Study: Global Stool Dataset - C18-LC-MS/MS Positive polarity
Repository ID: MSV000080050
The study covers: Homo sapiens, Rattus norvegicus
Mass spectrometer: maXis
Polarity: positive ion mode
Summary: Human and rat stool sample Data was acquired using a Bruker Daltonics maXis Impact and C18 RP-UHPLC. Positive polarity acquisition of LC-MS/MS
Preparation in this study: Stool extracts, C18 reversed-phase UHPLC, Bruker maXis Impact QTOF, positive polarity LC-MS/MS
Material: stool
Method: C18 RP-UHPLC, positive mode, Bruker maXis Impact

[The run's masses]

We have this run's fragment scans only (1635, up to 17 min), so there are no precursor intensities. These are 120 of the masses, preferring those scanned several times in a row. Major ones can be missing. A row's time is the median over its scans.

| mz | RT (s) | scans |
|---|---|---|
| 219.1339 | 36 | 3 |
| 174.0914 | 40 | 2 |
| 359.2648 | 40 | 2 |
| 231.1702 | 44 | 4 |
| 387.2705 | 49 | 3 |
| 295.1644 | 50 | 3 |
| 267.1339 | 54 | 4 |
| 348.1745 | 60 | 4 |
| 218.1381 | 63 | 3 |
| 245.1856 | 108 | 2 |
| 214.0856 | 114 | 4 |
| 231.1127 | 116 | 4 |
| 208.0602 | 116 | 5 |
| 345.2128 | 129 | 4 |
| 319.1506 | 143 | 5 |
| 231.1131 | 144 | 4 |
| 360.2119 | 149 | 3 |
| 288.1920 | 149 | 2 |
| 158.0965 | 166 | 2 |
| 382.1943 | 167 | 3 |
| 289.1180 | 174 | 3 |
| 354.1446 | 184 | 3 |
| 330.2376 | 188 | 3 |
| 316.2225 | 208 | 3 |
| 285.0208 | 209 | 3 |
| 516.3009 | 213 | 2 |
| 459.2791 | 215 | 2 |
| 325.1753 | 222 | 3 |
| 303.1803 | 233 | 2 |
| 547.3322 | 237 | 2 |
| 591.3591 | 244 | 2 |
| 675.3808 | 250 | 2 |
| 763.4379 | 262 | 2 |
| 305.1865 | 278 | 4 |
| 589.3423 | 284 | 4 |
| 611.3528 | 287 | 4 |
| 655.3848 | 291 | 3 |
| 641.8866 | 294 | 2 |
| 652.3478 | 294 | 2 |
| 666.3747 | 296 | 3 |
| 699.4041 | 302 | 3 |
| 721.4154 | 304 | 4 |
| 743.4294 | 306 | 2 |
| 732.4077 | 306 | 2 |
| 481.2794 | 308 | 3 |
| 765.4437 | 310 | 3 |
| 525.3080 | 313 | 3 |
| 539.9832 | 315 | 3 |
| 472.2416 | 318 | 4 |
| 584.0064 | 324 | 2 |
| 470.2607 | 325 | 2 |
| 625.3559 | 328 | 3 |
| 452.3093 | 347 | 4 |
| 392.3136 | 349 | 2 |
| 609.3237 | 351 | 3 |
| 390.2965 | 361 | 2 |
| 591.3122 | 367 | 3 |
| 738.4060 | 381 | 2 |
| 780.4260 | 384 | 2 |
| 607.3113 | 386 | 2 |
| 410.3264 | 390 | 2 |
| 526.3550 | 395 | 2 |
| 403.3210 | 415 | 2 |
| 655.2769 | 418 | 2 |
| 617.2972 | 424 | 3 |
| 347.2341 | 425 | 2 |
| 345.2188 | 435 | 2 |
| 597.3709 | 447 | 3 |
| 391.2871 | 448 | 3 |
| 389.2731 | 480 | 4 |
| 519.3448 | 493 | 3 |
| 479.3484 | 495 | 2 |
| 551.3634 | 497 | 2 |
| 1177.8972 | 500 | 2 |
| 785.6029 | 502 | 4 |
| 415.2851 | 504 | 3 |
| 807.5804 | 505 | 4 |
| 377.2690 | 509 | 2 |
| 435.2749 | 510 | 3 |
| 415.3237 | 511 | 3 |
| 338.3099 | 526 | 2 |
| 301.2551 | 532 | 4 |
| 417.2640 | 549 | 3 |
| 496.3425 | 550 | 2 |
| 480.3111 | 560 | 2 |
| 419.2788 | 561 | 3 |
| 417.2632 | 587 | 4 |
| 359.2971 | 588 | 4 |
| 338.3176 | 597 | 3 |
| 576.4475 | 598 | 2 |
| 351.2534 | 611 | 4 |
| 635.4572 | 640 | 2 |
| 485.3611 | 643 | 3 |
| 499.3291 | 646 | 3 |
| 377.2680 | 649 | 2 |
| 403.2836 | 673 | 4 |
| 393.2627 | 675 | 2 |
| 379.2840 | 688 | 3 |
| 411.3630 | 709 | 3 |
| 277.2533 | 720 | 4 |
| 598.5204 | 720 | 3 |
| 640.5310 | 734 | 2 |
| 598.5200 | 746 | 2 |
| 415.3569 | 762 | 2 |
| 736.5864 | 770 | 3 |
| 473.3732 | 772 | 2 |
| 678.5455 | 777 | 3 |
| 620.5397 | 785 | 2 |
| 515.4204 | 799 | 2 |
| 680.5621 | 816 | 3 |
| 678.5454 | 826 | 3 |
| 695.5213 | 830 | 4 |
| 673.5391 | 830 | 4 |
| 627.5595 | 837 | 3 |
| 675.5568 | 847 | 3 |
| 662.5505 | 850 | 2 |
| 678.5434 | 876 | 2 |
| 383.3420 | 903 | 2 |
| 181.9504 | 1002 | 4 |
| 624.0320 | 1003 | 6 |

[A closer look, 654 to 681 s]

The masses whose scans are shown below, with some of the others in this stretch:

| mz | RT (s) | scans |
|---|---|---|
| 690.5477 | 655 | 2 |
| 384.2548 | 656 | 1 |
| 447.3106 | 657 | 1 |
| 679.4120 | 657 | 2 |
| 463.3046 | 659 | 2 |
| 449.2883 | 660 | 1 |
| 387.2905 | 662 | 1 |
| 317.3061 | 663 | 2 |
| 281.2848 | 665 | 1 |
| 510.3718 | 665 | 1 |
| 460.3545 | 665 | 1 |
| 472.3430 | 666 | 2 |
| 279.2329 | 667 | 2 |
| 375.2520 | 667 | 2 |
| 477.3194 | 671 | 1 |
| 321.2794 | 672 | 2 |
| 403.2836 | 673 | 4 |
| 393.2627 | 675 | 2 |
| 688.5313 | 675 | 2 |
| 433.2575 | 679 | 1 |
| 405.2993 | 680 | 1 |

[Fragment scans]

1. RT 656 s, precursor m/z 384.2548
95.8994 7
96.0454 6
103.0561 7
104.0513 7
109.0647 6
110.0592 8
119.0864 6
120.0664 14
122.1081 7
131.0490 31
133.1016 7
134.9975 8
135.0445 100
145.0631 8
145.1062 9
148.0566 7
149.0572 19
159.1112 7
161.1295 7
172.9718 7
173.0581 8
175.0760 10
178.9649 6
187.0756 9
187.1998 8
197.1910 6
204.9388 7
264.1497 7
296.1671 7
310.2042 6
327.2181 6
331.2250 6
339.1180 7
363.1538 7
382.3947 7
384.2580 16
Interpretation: Likely guineensine, CC(C)CNC(=O)C=CC=CCCCCCCC=Cc1ccc2c(c1)OCO2 or a close isomer (C24H33NO3, [M+H]+). Estimated probability 0.88. Class: Benzodioxoles.
Peak assignments:
- 384.2580 C24H34NO3+ (precursor)
- 331.2250 C21H31O3+ (C3H3N lost)
- 296.1671 C19H22NO2+ (C5H12O lost)
- 197.1910 C13H25O+
- 187.0756 C12H11O2+
- 175.0760 C11H11O2+
- 135.0445 C8H7O2+
- 133.1016 C10H13+
- 131.0490 C9H7O+
- 120.0664 C4H10NO3+
- 119.0864 C9H11+
- 110.0592 C6H8NO+
- 109.0647 C7H9O+
- 104.0513 C7H6N+
- 103.0561 C8H7+
- 96.0454 C5H6NO+
Chance of each structure for C24H33NO3 [M+H]+:
- guineensine, CC(C)CNC(=O)C=CC=CCCCCCCC=Cc1ccc2c(c1)OCO2, p=0.26
- CCC(C)NC(=O)C=CC=CCCCCCCC=Cc1ccc2c(c1)OCO2, p=0.08
- CC(C)CCNC(=O)C=CC=CCCCCCC=Cc1ccc2c(c1)OCO2, p=0.03
- other, p=0.63

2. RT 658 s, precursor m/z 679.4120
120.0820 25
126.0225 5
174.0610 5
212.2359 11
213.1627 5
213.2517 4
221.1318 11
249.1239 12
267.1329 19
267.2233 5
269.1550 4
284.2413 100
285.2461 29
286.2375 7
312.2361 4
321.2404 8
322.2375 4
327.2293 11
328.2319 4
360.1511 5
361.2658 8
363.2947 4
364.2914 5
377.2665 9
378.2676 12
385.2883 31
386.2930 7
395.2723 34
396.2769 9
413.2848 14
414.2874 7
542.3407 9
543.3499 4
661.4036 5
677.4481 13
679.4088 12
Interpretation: Candidate ion formulas, none certain: C43H55N2O5+, score 0.11. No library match.

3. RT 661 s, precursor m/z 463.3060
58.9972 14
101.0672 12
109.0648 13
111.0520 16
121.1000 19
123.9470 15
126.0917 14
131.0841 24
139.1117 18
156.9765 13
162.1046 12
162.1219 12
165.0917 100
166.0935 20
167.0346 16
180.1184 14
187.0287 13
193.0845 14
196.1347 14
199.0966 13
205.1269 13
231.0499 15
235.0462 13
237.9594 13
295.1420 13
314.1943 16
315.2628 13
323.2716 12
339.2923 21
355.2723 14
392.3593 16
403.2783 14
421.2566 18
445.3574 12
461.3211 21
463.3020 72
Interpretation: Neutral losses: C3H6 to 421.2566. No formula scored well. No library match.

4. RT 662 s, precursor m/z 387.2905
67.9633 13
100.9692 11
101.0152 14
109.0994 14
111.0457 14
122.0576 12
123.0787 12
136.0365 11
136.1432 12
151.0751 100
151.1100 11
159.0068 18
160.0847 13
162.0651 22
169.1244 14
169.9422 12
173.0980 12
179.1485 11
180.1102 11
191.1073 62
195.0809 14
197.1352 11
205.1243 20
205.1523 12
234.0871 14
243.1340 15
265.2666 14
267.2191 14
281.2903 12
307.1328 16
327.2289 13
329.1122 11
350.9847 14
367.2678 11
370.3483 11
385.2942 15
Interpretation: Ion formula probably C25H39O3+. A better scan would help confirm this. Some main peaks are unassigned, so the spectrum may be mixed.

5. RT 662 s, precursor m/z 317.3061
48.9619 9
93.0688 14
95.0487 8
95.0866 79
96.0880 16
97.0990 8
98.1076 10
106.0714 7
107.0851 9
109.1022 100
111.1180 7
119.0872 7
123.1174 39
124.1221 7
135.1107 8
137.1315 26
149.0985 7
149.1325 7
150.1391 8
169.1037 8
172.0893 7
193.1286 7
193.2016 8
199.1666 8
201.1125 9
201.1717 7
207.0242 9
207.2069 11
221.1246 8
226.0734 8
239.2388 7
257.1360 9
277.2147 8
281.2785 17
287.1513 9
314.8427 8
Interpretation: Candidate ion formulas, none certain: C19H41O3+, score 0.55. If right, neutral C19H40O3, [M+H]+. If C19H41O3+: peaks explained: 239.2388 C16H31O+, 149.1325 C11H17+, 137.1315 C10H17+, 123.1174 C9H15+, 111.1180 C8H15+, 109.1022 C8H13+, 107.0851 C8H11+, 95.0866 C7H11+, 93.0688 C7H9+. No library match.

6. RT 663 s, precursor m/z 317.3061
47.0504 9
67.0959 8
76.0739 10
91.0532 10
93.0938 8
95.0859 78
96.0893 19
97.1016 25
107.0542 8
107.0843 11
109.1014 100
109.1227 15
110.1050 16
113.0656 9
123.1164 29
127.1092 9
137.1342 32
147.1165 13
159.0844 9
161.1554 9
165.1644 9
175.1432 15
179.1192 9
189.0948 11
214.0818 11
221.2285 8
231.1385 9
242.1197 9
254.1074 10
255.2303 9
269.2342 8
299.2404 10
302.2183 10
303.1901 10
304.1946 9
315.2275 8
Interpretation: Ion formula probably C19H41O3+. Estimated probability 0.57.
Peak assignments:
- 255.2303 C16H31O2+
- 221.2285 C16H29+
- 165.1644 C12H21+
- 161.1554 C9H21O2+
- 137.1342 C10H17+
- 123.1164 C9H15+
- 109.1014 C8H13+
- 107.0843 C8H11+
- 97.1016 C7H13+
- 95.0859 C7H11+
- 47.0504 C2H7O+

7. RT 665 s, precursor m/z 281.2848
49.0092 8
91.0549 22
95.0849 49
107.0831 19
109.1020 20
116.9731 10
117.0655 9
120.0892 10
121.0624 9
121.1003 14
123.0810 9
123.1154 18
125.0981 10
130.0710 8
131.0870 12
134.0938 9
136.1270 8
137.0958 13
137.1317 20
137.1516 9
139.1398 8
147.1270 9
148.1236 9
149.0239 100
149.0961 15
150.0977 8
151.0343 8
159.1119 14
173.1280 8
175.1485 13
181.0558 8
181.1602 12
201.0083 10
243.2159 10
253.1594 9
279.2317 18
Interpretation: Low-mass fragments fit 125.0981 C8H13O+, 109.1020 C8H13+. No formula scored well. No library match.

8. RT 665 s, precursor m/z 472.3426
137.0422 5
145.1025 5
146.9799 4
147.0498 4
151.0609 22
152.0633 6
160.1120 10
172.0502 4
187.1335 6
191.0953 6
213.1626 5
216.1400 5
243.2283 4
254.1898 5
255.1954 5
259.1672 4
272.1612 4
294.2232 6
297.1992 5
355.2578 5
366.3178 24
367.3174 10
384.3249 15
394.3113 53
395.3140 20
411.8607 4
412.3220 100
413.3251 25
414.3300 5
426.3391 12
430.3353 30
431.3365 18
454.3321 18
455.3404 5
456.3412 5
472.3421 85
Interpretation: Ion formula probably C29H46NO4+. Estimated probability 0.51.
Peak assignments:
- 472.3421 C29H46NO4+ (precursor)
- 454.3321 C29H44NO3+ (H2O lost)
- 430.3353 C27H44NO3+ (C2H2O lost)
- 426.3391 C28H44NO2+ (CH2O2 lost)
- 412.3220 C27H42NO2+ (C2H4O2 lost)
- 394.3113 C27H40NO+ (C2H6O3 lost)
- 366.3178 C26H40N+
- 294.2232 C21H28N+
- 255.1954 C15H27O3+
- 254.1898 C18H24N+
- 216.1400 C14H18NO+
- 213.1626 C16H21+
- 187.1335 C10H19O3+
- 160.1120 C11H14N+
- 145.1025 C11H13+

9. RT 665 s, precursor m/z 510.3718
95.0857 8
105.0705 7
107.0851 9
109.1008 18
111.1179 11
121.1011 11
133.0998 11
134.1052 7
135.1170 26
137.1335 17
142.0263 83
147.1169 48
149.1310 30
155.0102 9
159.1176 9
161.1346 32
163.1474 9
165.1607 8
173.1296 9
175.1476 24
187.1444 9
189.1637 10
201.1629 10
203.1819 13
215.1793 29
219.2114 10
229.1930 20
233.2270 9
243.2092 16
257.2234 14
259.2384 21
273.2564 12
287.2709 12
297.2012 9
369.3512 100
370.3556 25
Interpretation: [M+H]+ of C29H52NO4P; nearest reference CC(C)CCCC(C)C1CCC2C3CC=C4CC(OP(=O)(O)OCCN)CCC4(C)C3CCC12C, or a close isomer.
Peak assignments:
- 369.3512 C27H45+
- 273.2564 C20H33+
- 243.2092 C18H27+
- 233.2270 C17H29+
- 219.2114 C16H27+
- 215.1793 C16H23+
- 203.1819 C15H23+
- 201.1629 C15H21+
- 189.1637 C14H21+
- 175.1476 C13H19+
- 163.1474 C12H19+
- 161.1346 C12H17+
- 159.1176 C12H15+
- 147.1169 C11H15+
- 142.0263 C2H9NO4P+
- 137.1335 C10H17+
- 135.1170 C10H15+
- 121.1011 C9H13+
- 111.1179 C8H15+
- 109.1008 C8H13+
- 107.0851 C8H11+
- 105.0705 C8H9+
- 95.0857 C7H11+

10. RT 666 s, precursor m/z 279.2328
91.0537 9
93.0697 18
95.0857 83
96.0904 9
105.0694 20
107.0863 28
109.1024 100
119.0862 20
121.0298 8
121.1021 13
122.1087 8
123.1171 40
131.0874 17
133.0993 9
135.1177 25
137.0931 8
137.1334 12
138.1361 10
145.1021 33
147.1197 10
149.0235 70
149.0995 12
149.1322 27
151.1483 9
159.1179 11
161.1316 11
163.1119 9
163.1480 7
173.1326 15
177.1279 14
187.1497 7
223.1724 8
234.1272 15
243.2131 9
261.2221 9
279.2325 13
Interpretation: Probably FA 18:3, C18H30O2, as [M+H]+. Estimated probability 0.76.
Peak assignments:
- 279.2325 C18H31O2+ (precursor)
- 261.2221 C18H29O+ (H2O lost)
- 243.2131 C18H27+ (2 H2O lost)
- 223.1724 C14H23O2+ (C4H8 lost)
- 177.1279 C12H17O+
- 163.1480 C12H19+
- 163.1119 C11H15O+
- 161.1316 C12H17+
- 151.1483 C11H19+
- 149.1322 C11H17+
- 145.1021 C11H13+
- 137.1334 C10H17+
- 135.1177 C10H15+
- 131.0874 C10H11+
- 123.1171 C9H15+
- 121.1021 C9H13+
- 119.0862 C9H11+
- 109.1024 C8H13+
- 107.0863 C8H11+
- 105.0694 C8H9+
- 95.0857 C7H11+
- 93.0697 C7H9+
- 91.0537 C7H7+

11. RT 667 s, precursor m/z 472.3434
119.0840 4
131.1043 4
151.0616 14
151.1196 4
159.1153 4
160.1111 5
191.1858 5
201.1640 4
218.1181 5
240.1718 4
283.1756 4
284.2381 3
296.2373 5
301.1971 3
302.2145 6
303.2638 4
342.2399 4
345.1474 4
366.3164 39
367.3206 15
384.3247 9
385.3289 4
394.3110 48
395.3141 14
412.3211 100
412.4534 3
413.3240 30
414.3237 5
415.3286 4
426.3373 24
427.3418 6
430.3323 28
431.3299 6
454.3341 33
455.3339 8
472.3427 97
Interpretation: Ion formula probably C29H46NO4+. Estimated probability 0.51.
Peak assignments:
- 472.3427 C29H46NO4+ (precursor)
- 454.3341 C29H44NO3+ (H2O lost)
- 430.3323 C27H44NO3+ (C2H2O lost)
- 426.3373 C28H44NO2+ (CH2O2 lost)
- 412.3211 C27H42NO2+ (C2H4O2 lost)
- 394.3110 C27H40NO+ (C2H6O3 lost)
- 366.3164 C26H40N+
- 302.2145 C19H28NO2+
- 296.2373 C21H30N+
- 218.1181 C13H16NO2+
- 160.1111 C11H14N+

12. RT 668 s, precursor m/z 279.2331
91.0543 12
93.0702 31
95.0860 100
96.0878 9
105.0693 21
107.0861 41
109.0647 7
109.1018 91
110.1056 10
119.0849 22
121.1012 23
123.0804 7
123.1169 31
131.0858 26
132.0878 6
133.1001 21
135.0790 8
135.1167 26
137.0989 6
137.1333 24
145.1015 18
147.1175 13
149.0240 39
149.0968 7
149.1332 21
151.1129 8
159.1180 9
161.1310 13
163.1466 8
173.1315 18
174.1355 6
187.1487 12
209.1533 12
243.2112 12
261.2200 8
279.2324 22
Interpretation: Probably FA 18:3, C18H30O2, as [M+H]+. Estimated probability 0.78.
Peak assignments:
- 279.2324 C18H31O2+ (precursor)
- 261.2200 C18H29O+ (H2O lost)
- 243.2112 C18H27+ (2 H2O lost)
- 209.1533 C13H21O2+ (C5H10 lost)
- 151.1129 C10H15O+
- 149.1332 C11H17+
- 149.0968 C10H13O+
- 147.1175 C11H15+
- 145.1015 C11H13+
- 137.1333 C10H17+
- 135.1167 C10H15+
- 133.1001 C10H13+
- 131.0858 C10H11+
- 123.1169 C9H15+
- 123.0804 C8H11O+
- 121.1012 C9H13+
- 119.0849 C9H11+
- 109.1018 C8H13+
- 109.0647 C7H9O+
- 107.0861 C8H11+
- 105.0693 C8H9+
- 95.0860 C7H11+
- 93.0702 C7H9+
- 91.0543 C7H7+

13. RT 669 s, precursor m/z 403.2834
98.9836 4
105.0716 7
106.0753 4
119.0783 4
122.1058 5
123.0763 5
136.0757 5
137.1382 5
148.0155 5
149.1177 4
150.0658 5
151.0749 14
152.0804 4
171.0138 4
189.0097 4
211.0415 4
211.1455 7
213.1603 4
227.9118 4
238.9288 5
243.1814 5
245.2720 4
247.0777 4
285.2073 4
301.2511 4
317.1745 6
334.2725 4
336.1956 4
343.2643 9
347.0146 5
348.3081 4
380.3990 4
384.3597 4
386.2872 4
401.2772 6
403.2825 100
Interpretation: Ion formula probably C25H39O4+. A better scan would help confirm this.

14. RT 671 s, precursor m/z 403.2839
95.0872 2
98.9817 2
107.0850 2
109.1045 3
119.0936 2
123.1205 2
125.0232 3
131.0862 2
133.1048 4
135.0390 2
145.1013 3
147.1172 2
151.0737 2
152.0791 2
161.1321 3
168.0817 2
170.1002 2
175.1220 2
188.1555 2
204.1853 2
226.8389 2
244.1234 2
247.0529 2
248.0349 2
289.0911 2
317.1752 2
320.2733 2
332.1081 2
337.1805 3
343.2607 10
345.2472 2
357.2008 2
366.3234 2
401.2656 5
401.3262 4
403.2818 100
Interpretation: Ion formula probably C25H39O4+. A better scan would help confirm this.

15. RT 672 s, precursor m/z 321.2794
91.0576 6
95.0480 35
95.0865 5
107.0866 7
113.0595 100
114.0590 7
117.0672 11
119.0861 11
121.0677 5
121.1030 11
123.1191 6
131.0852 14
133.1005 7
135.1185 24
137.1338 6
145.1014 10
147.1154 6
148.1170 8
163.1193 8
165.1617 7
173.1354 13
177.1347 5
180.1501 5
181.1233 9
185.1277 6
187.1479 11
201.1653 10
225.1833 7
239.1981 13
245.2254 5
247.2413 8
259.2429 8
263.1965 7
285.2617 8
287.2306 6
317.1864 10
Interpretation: C21H37O2+; most likely C21H36O2 as [M+H]+. No structure assigned. Estimated probability 0.73.
Peak assignments:
- 285.2617 C21H33+ (2 H2O lost)
- 259.2429 C19H31+ (C2H6O2 lost)
- 247.2413 C18H31+ (C3H6O2 lost)
- 245.2254 C18H29+ (C3H8O2 lost)
- 225.1833 C14H25O2+ (C7H12 lost)
- 181.1233 C11H17O2+
- 145.1014 C11H13+
- 137.1338 C10H17+
- 135.1185 C10H15+
- 133.1005 C10H13+
- 131.0852 C10H11+
- 123.1191 C9H15+
- 121.1030 C9H13+
- 119.0861 C9H11+
- 113.0595 C6H9O2+
- 107.0866 C8H11+
- 95.0865 C7H11+
- 95.0480 C6H7O+

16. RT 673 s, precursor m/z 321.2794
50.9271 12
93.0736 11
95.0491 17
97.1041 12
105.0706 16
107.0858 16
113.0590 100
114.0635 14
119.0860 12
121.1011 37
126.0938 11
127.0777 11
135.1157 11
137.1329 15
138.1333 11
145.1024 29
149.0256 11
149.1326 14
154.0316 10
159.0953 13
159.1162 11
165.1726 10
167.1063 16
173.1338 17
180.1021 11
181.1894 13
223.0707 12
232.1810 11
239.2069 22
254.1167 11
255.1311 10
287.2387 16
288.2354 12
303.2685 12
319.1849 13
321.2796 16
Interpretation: Ion formula probably C21H37O2+. Estimated probability 0.84.
Peak assignments:
- 321.2796 C21H37O2+ (precursor)
- 303.2685 C21H35O+ (H2O lost)
- 287.2387 C20H31O+
- 173.1338 C13H17+
- 167.1063 C10H15O2+
- 159.1162 C12H15+
- 149.1326 C11H17+
- 145.1024 C11H13+
- 137.1329 C10H17+
- 135.1157 C10H15+
- 127.0777 C7H11O2+
- 121.1011 C9H13+
- 119.0860 C9H11+
- 113.0590 C6H9O2+
- 107.0858 C8H11+
- 105.0706 C8H9+
- 95.0491 C6H7O+

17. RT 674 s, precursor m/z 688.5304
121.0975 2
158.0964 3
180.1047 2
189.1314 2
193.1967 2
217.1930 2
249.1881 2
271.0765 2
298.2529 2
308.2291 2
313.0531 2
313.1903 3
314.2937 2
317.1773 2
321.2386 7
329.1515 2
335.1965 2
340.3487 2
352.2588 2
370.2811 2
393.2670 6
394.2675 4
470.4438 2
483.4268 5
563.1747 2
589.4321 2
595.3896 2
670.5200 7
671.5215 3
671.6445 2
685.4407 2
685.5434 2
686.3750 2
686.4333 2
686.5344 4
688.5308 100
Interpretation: Neutral losses: H2O to 670.5200. Candidate ion formulas, none certain: C38H75NO7P+, score 0.82. If right, neutral C38H74NO7P, [M+H]+. If C38H75NO7P+: peaks explained: 670.5200 C38H73NO6P+, 589.4321 C32H62O7P+, 352.2588 C17H39NO4P+, 298.2529 C21H32N+, 249.1881 C16H25O2+, 193.1967 C14H25+, 180.1047 C10H14NO2+, 158.0964 C11H12N+. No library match.

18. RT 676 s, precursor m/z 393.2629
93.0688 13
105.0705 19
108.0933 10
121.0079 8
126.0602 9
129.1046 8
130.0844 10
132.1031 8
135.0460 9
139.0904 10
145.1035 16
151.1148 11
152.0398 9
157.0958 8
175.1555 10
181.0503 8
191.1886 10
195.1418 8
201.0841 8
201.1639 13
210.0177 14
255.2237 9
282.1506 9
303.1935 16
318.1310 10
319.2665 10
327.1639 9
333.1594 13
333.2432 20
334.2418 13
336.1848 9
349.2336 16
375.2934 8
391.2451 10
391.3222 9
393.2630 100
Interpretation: Ion formula probably C23H37O5+. A better scan would help confirm this.

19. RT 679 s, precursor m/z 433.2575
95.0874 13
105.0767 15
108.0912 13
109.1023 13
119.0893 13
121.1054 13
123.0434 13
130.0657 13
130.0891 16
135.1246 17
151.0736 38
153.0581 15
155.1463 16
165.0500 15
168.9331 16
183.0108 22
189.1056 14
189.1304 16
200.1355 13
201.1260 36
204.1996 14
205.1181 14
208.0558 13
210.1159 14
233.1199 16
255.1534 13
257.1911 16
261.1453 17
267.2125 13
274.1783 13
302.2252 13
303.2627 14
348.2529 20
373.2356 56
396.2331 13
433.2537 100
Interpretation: Neutral losses: C2H4O2 to 373.2356. Low-mass fragments fit 109.1023 C8H13+, 95.0874 C7H11+. No formula scored well. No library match.

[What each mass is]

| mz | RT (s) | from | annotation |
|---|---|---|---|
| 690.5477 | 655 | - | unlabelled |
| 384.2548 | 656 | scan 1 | likely guineensine or an isomer, C24H33NO3 [M+H]+ |
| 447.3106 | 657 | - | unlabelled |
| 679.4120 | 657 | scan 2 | unlabelled |
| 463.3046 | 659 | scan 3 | unlabelled |
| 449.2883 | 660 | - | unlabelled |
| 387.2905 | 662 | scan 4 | tentatively C25H39O3+ (the spectrum may be mixed) |
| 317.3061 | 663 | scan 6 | tentatively C19H41O3+ |
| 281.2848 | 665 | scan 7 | unlabelled |
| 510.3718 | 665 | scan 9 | tentatively CC(C)CCCC(C)C1CCC2C3CC=C4CC(OP(=O)(O)OCCN)CCC4(C)C3CCC12C or an isomer, C29H52NO4P [M+H]+ |
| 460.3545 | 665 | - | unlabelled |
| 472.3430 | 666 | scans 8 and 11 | tentatively C29H46NO4+ |
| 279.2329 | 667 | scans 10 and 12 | likely FA 18:3, C18H30O2 [M+H]+ |
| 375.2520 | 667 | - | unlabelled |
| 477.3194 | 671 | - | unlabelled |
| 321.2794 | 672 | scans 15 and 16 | probably C21H36O2 [M+H]+ |
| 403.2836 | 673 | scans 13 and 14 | tentatively C25H39O4+ |
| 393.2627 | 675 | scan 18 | tentatively C23H37O5+ |
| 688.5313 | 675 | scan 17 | unlabelled |
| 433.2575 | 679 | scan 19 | unlabelled |
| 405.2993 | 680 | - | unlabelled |